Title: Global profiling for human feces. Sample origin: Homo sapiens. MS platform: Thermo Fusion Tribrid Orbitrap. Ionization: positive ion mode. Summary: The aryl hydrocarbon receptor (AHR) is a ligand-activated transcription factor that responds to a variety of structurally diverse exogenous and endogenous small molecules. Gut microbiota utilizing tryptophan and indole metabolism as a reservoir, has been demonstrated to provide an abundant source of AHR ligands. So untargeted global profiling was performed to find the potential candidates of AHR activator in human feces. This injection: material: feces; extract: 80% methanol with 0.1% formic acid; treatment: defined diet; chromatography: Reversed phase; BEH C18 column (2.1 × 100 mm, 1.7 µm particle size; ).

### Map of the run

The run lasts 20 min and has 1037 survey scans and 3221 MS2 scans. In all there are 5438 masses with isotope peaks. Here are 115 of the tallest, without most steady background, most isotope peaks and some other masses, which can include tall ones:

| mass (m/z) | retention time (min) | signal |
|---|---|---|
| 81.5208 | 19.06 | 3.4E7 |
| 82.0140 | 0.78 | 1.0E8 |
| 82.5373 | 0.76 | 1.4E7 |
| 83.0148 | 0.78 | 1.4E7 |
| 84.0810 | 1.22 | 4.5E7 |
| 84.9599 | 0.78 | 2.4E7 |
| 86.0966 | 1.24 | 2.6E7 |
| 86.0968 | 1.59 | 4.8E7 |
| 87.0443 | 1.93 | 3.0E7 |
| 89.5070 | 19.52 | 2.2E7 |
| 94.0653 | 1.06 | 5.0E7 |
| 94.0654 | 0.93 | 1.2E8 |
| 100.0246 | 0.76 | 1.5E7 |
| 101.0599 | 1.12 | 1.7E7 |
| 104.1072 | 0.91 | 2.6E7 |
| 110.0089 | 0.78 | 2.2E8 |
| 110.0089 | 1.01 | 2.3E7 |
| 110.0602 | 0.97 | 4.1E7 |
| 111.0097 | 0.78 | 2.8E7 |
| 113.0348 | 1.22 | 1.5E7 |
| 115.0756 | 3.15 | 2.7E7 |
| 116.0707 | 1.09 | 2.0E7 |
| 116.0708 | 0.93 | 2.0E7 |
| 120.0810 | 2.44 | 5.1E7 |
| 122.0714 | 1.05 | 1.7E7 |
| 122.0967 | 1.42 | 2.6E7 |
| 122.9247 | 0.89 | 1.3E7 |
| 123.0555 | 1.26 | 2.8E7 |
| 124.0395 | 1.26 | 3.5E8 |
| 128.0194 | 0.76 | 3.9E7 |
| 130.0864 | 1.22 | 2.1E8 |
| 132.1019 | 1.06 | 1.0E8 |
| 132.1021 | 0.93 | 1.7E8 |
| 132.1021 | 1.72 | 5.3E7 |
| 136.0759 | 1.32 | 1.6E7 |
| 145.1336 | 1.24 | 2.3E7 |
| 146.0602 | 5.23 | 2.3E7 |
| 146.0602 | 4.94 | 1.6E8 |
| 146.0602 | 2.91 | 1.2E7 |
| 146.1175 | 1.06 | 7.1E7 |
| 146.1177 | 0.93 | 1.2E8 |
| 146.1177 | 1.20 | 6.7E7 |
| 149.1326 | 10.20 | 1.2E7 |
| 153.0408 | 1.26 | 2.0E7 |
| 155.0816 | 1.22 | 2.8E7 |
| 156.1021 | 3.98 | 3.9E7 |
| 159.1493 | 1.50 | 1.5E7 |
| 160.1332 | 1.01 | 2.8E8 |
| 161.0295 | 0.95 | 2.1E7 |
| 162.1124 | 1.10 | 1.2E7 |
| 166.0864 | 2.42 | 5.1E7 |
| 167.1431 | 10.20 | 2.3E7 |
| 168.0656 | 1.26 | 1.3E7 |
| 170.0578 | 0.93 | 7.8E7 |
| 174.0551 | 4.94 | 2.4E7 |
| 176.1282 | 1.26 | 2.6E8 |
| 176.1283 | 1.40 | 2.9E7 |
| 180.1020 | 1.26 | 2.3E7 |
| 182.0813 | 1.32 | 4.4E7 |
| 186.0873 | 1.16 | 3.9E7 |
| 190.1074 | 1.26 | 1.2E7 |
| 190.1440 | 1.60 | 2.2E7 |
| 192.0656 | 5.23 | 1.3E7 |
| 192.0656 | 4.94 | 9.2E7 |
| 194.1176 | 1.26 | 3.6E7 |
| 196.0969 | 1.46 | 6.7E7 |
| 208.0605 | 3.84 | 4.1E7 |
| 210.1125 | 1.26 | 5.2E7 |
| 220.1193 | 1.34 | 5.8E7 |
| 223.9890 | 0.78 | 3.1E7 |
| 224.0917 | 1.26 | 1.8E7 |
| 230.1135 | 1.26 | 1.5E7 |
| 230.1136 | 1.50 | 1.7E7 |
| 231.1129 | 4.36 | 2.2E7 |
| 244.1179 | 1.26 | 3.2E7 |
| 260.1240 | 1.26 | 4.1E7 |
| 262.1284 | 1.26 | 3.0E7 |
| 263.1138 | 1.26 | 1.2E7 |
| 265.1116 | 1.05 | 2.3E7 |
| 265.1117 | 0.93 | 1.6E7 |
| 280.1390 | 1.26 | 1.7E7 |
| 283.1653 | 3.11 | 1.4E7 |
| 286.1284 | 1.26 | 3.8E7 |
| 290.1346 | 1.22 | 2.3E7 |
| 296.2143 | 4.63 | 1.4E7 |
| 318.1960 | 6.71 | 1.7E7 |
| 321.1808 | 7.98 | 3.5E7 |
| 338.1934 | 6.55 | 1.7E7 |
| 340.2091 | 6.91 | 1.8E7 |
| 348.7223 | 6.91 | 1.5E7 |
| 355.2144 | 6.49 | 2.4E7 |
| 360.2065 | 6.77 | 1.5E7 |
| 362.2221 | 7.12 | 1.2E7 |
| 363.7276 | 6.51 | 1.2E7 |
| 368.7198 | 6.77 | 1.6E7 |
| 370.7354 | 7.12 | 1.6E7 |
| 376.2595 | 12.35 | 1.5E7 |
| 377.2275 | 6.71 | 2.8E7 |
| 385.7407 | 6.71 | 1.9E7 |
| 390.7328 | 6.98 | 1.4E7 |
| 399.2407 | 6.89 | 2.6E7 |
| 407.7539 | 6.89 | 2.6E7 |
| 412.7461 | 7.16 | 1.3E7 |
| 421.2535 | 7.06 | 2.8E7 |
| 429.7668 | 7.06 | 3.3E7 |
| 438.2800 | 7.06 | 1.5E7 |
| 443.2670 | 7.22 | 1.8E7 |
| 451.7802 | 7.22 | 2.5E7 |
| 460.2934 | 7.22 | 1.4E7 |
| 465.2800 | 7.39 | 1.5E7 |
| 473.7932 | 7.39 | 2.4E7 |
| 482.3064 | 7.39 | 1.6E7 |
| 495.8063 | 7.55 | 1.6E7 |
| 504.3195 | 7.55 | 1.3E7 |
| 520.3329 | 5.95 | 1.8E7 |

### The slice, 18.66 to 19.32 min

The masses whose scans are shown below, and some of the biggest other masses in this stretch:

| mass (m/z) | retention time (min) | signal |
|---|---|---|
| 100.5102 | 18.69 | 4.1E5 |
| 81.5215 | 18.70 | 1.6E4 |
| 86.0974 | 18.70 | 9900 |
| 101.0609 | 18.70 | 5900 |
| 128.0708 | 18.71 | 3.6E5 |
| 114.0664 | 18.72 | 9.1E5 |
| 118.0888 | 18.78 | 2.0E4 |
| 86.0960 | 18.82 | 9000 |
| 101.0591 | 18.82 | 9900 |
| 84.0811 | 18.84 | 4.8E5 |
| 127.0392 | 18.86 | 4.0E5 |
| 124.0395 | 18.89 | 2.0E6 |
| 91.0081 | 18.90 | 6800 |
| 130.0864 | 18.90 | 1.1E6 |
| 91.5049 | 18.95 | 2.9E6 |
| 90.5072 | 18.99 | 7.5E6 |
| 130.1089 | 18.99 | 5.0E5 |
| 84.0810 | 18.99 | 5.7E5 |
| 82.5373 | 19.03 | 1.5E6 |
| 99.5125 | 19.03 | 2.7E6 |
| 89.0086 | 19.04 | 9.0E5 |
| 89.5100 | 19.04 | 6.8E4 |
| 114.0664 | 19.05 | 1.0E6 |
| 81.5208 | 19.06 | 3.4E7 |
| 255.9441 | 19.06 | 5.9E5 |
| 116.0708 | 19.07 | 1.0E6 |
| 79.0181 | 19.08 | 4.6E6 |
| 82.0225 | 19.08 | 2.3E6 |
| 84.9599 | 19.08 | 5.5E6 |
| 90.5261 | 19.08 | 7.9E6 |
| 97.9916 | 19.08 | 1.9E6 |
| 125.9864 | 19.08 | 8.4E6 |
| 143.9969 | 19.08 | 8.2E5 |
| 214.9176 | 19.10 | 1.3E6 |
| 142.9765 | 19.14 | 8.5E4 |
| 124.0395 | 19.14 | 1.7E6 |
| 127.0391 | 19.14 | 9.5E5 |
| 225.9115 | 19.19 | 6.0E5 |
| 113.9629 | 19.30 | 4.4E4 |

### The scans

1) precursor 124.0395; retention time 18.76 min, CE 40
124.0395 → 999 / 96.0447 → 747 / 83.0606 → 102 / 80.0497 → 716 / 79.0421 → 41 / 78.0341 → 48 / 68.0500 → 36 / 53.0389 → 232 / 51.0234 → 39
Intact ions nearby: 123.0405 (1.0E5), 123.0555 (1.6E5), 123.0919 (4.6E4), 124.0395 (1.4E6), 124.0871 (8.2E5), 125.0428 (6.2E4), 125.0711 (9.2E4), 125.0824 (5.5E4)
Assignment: nicotinic acid, C6H5NO2, [M+H]+, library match (level 2). SMILES O=C(O)c1cccnc1 Ambiguous: Isonicotinic acid (O=C(O)c1ccncc1) fits too.
Peak formulas, by exact mass:
124.0395 = precursor
96.0447 = C5H6NO+ loss of CO
80.0497 = C5H6N+ loss of CO2
78.0341 = C5H4N+ loss of CH2O2
68.0500 = C4H6N+ loss of C2O2
53.0389 = C4H5+ loss of C2HNO2

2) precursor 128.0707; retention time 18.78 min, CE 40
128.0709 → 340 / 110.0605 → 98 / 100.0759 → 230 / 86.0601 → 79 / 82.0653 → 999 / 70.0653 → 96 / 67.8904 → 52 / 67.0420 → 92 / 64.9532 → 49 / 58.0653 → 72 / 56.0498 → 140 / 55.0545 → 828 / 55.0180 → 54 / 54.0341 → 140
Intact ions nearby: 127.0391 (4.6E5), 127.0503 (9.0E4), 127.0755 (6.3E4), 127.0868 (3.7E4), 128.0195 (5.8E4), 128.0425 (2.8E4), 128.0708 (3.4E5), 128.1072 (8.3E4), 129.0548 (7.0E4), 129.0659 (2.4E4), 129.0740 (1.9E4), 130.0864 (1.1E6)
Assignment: Ion formula C6H10NO2+; adduct and structure open.
Peak formulas, by exact mass:
128.0709 = precursor
110.0605 = C6H8NO+ loss of H2O
100.0759 = C5H10NO+ loss of CO
86.0601 = C4H8NO+ loss of C2H2O
82.0653 = C5H8N+ loss of CH2O2
70.0653 = C4H8N+ loss of C2H2O2
58.0653 = C3H8N+ loss of C3H2O2
56.0498 = C3H6N+ loss of C3H4O2
55.0545 = C4H7+ loss of C2H3NO2
55.0180 = C3H3O+ loss of C3H7NO
54.0341 = C3H4N+ loss of C3H6O2

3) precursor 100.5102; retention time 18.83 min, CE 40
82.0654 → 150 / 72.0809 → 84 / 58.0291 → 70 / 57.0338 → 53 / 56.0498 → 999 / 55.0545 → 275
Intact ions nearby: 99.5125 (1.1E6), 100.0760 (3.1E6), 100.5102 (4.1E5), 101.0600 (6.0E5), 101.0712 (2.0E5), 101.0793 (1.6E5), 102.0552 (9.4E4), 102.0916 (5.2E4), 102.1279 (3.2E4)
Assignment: Unassigned. The spectrum may be mixed.

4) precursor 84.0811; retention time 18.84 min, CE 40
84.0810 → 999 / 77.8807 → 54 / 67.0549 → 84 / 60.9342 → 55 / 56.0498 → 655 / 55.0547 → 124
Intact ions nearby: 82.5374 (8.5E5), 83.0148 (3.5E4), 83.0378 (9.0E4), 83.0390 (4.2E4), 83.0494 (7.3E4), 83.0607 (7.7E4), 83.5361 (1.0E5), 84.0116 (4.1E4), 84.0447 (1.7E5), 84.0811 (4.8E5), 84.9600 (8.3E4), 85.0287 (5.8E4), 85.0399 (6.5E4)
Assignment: Ion formula C5H10N+; adduct and structure open.
Peak formulas, by exact mass:
84.0810 = precursor
67.0549 = C5H7+ loss of NH3
56.0498 = C3H6N+ loss of C2H4
55.0547 = C4H7+ loss of CH3N

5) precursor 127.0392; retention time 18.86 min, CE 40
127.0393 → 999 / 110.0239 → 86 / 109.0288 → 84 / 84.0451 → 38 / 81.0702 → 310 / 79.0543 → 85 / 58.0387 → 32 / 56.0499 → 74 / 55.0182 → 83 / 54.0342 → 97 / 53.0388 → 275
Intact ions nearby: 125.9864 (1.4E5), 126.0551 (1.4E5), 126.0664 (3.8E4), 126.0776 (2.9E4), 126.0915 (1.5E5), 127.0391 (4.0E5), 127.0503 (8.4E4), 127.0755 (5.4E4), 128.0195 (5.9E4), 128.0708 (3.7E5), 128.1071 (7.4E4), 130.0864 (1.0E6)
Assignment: Ion formula C6H7O3+; adduct and structure open.

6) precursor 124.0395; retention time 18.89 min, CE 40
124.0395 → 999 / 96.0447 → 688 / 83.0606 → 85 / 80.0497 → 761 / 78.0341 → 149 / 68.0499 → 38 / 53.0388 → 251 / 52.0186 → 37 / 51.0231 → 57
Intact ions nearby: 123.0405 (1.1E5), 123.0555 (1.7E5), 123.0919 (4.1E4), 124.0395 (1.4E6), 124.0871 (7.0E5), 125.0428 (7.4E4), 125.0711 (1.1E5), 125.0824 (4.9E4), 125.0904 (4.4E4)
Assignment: Neutral formula C6H5NO2 ([M+H]+); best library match nicotinic acid, SMILES O=C(O)c1cccnc1. Ambiguous: Isonicotinic acid (O=C(O)c1ccncc1) fits too.
Peak formulas, by exact mass:
124.0395 = precursor
96.0447 = C5H6NO+ loss of CO
80.0497 = C5H6N+ loss of CO2
78.0341 = C5H4N+ loss of CH2O2
68.0499 = C4H6N+ loss of C2O2
53.0388 = C4H5+ loss of C2HNO2
52.0186 = C3H2N+ loss of C3H4O2

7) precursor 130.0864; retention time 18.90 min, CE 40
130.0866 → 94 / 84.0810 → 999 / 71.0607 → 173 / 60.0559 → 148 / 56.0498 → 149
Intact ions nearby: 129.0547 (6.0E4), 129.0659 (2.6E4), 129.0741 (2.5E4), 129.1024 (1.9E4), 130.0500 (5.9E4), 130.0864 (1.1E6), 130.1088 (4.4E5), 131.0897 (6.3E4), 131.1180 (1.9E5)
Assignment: Ion C6H12NO2+, likely [M+H]+ of C6H11NO2; structure open.
Peak formulas, by exact mass:
130.0866 = precursor
84.0810 = C5H10N+ loss of CH2O2
56.0498 = C3H6N+ loss of C3H6O2
Possible structures for C6H11NO2 [M+H]+ (probability):
Pipecolic acid, O=C(O)C1CCCCN1: 38%
cycloleucine, NC1(C(=O)O)CCCC1: 4%
N-Methyl-L-proline, CN1CCCC1C(=O)O: 4%
something else: 54%

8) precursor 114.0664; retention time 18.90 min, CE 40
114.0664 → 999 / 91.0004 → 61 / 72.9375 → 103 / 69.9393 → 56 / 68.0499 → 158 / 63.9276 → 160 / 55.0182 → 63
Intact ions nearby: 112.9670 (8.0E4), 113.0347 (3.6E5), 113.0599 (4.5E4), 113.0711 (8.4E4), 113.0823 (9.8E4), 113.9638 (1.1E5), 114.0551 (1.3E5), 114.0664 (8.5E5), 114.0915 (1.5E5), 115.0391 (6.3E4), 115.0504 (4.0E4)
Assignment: Ion C4H8N3O+, likely [M+H]+ of C4H7N3O; structure open.

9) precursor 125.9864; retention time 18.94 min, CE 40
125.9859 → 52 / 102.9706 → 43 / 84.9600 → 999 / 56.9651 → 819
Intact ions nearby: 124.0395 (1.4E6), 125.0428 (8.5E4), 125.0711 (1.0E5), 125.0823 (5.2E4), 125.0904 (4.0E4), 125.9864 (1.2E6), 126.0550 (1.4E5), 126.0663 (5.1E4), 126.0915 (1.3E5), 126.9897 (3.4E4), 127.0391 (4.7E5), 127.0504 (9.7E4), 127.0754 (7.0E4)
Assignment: Likely calcium adduct ion: CaC3H4NO2+.

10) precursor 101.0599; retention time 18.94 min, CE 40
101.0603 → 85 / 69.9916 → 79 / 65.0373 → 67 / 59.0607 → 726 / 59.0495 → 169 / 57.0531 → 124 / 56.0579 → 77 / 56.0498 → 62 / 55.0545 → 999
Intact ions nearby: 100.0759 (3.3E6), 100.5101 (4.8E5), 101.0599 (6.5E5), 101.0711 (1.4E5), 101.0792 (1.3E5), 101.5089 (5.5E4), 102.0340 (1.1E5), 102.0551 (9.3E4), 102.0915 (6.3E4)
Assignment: Ion C5H9O2+, likely [M+H]+ of C5H8O2; structure open. A better scan would help confirm this.
Peak formulas, by exact mass:
101.0603 = precursor
59.0495 = C3H7O+ loss of C2H2O
55.0545 = C4H7+ loss of CH2O2
Possible structures for C5H8O2 [M+H]+ (probability):
5-valerolactone, O=C1CCCCO1: 40%
Gamma-Valerolactone, CC1CCC(=O)O1: 4%
something else: 56%

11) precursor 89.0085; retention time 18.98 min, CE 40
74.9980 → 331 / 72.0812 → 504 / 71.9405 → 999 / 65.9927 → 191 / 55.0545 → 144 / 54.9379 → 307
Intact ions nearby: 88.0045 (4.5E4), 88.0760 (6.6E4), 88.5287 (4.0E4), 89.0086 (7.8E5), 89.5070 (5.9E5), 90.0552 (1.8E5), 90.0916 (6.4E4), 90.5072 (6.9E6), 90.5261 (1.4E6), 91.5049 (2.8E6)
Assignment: No confident match or formula. The spectrum may be mixed.

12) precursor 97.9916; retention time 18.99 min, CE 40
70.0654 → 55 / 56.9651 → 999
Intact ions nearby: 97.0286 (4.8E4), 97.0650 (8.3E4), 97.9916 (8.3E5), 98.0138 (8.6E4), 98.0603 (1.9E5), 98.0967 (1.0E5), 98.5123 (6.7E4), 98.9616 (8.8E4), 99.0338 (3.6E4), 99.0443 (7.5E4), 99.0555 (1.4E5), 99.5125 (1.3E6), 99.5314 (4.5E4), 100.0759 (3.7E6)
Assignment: Likely inorganic or metal-containing ion.

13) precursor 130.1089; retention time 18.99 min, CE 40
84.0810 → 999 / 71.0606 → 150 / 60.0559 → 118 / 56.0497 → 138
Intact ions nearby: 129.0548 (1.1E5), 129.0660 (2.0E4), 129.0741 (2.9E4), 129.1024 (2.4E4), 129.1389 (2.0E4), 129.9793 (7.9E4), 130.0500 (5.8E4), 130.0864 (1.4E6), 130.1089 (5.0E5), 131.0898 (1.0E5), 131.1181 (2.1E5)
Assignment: Ion C4H12N5+, likely [M+H]+ of C4H11N5; structure open. Much of the strong signal is not assigned to this ion. The spectrum may be mixed.

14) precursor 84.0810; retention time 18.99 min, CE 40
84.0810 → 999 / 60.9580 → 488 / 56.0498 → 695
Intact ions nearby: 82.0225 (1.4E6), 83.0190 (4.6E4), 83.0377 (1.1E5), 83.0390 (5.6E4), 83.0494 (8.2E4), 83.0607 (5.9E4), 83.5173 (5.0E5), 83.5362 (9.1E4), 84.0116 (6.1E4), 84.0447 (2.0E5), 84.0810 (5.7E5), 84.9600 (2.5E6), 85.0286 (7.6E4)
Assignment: Ion formula C5H10N+; adduct and structure open.
Peak formulas, by exact mass:
84.0810 = precursor
56.0498 = C3H6N+ loss of C2H4
Possible structures for C5H9N [M+H]+ (probability):
Pentanenitrile, CCCCC#N: 14%
2-Methylbutyronitrile, CCC(C)C#N: 5%
something else: 81%

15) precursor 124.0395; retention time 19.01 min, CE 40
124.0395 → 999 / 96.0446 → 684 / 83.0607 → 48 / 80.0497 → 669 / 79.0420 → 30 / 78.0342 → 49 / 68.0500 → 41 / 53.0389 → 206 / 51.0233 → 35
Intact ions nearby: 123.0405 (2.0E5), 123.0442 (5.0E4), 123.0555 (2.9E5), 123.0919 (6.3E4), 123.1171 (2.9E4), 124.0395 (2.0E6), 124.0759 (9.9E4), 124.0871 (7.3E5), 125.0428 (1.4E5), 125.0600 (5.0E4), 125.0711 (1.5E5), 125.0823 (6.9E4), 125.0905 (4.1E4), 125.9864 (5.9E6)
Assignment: nicotinic acid, C6H5NO2, [M+H]+, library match (level 2). SMILES O=C(O)c1cccnc1 Alternative with the same formula: Isonicotinic acid (O=C(O)c1ccncc1).
Peak formulas, by exact mass:
124.0395 = precursor
96.0446 = C5H6NO+ loss of CO
80.0497 = C5H6N+ loss of CO2
78.0342 = C5H4N+ loss of CH2O2
68.0500 = C4H6N+ loss of C2O2
53.0389 = C4H5+ loss of C2HNO2

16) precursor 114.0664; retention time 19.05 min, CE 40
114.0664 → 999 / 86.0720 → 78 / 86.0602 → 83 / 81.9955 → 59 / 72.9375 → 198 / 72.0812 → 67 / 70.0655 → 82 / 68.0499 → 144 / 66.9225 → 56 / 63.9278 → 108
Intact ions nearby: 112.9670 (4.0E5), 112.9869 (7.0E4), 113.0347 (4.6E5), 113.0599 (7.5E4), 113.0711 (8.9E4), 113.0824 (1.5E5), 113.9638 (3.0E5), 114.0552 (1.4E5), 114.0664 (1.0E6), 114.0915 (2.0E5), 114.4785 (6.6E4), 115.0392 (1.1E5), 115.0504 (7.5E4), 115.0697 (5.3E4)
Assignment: Ion C4H8N3O+, likely [M+H]+ of C4H7N3O; structure open.

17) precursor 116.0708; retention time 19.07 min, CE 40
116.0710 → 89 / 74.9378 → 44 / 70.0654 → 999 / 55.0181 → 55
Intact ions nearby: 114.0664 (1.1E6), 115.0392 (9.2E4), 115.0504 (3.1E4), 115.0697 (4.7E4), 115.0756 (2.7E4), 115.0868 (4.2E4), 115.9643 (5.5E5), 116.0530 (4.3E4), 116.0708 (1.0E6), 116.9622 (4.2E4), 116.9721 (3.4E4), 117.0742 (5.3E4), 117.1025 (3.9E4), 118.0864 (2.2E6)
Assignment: Ion C5H10NO2+, likely [M+H]+ of C5H9NO2; structure open.
Peak formulas, by exact mass:
116.0710 = precursor
70.0654 = C4H8N+ loss of CH2O2
55.0181 = C3H3O+ loss of C2H7NO
Possible structures for C5H9NO2 [M+H]+ (probability):
Proline, O=C(O)C1CCCN1: 48%
4-iminopentanoic acid, CC(=N)CCC(=O)O: 6%
something else: 46%

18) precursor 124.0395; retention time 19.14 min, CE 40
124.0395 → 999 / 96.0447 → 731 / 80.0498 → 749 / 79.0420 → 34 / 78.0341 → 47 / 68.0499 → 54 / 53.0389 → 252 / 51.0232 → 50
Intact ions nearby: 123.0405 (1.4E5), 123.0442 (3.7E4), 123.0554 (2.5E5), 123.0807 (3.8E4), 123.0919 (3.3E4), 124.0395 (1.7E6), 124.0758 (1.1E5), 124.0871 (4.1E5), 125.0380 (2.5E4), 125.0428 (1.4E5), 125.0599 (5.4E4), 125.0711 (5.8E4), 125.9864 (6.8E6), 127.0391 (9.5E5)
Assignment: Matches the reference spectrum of nicotinic acid. Formula C6H5NO2, ion [M+H]+, structure O=C(O)c1cccnc1. Could also be Isonicotinic acid (O=C(O)c1ccncc1).
Peak formulas, by exact mass:
124.0395 = precursor
96.0447 = C5H6NO+ loss of CO
80.0498 = C5H6N+ loss of CO2
78.0341 = C5H4N+ loss of CH2O2
68.0499 = C4H6N+ loss of C2O2
53.0389 = C4H5+ loss of C2HNO2

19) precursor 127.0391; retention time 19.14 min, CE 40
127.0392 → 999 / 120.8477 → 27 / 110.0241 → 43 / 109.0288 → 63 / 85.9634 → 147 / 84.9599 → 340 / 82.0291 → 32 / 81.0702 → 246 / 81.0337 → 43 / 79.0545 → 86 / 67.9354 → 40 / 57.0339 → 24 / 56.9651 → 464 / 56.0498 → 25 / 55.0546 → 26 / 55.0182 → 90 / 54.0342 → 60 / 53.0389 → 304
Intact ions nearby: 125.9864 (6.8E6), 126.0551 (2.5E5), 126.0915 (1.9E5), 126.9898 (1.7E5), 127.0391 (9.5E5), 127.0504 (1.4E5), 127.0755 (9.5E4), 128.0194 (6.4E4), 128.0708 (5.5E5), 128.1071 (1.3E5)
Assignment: Best ion formula, uncertain: C6H7O3+.

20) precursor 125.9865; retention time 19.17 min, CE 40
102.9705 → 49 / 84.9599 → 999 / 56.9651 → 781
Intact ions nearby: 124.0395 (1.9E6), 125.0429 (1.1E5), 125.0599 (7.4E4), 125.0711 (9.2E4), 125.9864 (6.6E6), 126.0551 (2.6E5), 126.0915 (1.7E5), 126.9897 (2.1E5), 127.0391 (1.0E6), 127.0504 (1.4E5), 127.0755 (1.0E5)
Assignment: Likely calcium adduct ion: CaC3H4NO2+.

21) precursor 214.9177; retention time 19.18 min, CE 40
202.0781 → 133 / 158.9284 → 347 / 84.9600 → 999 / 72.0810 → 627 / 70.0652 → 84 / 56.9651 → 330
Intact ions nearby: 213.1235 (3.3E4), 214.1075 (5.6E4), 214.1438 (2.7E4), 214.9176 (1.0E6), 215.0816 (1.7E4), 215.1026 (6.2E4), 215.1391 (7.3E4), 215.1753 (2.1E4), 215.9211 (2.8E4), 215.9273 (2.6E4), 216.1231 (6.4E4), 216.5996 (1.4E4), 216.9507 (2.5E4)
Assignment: Likely inorganic or metal-containing ion.

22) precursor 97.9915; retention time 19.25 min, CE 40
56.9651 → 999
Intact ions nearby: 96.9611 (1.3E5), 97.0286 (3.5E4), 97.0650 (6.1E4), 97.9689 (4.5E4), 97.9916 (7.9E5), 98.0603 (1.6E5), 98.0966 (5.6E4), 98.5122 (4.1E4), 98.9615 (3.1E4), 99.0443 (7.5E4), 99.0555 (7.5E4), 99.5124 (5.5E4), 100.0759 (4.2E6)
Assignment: Likely inorganic or metal-containing ion.

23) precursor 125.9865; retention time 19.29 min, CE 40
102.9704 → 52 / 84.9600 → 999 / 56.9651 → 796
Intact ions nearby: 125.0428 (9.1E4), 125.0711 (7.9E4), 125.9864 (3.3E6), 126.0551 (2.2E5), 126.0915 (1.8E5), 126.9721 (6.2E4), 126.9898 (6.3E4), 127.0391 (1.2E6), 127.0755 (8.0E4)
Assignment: Likely calcium adduct ion: CaC3H4NO2+.

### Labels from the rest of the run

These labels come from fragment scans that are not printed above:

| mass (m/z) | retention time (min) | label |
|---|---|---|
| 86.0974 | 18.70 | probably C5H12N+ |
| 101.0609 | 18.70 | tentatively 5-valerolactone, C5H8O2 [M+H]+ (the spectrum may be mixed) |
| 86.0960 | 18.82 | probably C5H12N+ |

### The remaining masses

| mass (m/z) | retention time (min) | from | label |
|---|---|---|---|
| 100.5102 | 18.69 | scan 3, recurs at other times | unknown (perhaps background, or a peak's tail) |
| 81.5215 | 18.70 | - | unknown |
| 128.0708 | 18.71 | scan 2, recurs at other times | C6H10NO2+ (perhaps background, or a peak's tail) |
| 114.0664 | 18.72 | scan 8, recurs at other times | probably C4H7N3O [M+H]+ (perhaps background, or a peak's tail) |
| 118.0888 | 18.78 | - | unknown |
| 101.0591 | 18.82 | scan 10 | probably C5H8O2 [M+H]+ |
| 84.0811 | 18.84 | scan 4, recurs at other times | C5H10N+ (perhaps background, or a peak's tail) |
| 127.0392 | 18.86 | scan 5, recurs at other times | probably C6H7O3+ (perhaps background, or a peak's tail) |
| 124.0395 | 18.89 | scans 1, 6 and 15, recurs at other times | putatively nicotinic acid or an isomer, C6H5NO2 [M+H]+ (perhaps background, or a peak's tail) |
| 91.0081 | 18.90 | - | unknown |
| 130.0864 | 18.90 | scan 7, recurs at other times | probably C6H11NO2 [M+H]+ (perhaps background, or a peak's tail) |
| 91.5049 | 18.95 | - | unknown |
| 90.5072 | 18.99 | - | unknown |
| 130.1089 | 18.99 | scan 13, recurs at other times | probably C4H11N5 [M+H]+ (the spectrum may be mixed) (perhaps background, or a peak's tail) |
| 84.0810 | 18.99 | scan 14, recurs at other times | C5H10N+ (perhaps background, or a peak's tail) |
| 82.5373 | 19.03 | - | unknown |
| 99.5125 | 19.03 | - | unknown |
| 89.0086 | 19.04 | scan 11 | unknown |
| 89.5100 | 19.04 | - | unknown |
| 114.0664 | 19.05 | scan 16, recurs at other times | probably C4H7N3O [M+H]+ (perhaps background, or a peak's tail) |
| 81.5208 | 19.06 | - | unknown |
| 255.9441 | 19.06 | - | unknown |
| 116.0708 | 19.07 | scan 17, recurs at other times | probably C5H9NO2 [M+H]+ (perhaps background, or a peak's tail) |
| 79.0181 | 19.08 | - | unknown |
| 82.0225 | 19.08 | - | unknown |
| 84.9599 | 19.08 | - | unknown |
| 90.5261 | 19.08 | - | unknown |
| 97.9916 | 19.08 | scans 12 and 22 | probably an inorganic or metal-containing ion |
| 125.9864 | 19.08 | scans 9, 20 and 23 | probably a calcium adduct ion |
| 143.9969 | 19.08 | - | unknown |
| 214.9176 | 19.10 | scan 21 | probably an inorganic or metal-containing ion |
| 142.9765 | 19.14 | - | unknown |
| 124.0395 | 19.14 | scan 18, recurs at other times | putatively nicotinic acid or an isomer, C6H5NO2 [M+H]+ (perhaps background, or a peak's tail) |
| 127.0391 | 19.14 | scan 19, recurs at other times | tentatively C6H7O3+ (perhaps background, or a peak's tail) |
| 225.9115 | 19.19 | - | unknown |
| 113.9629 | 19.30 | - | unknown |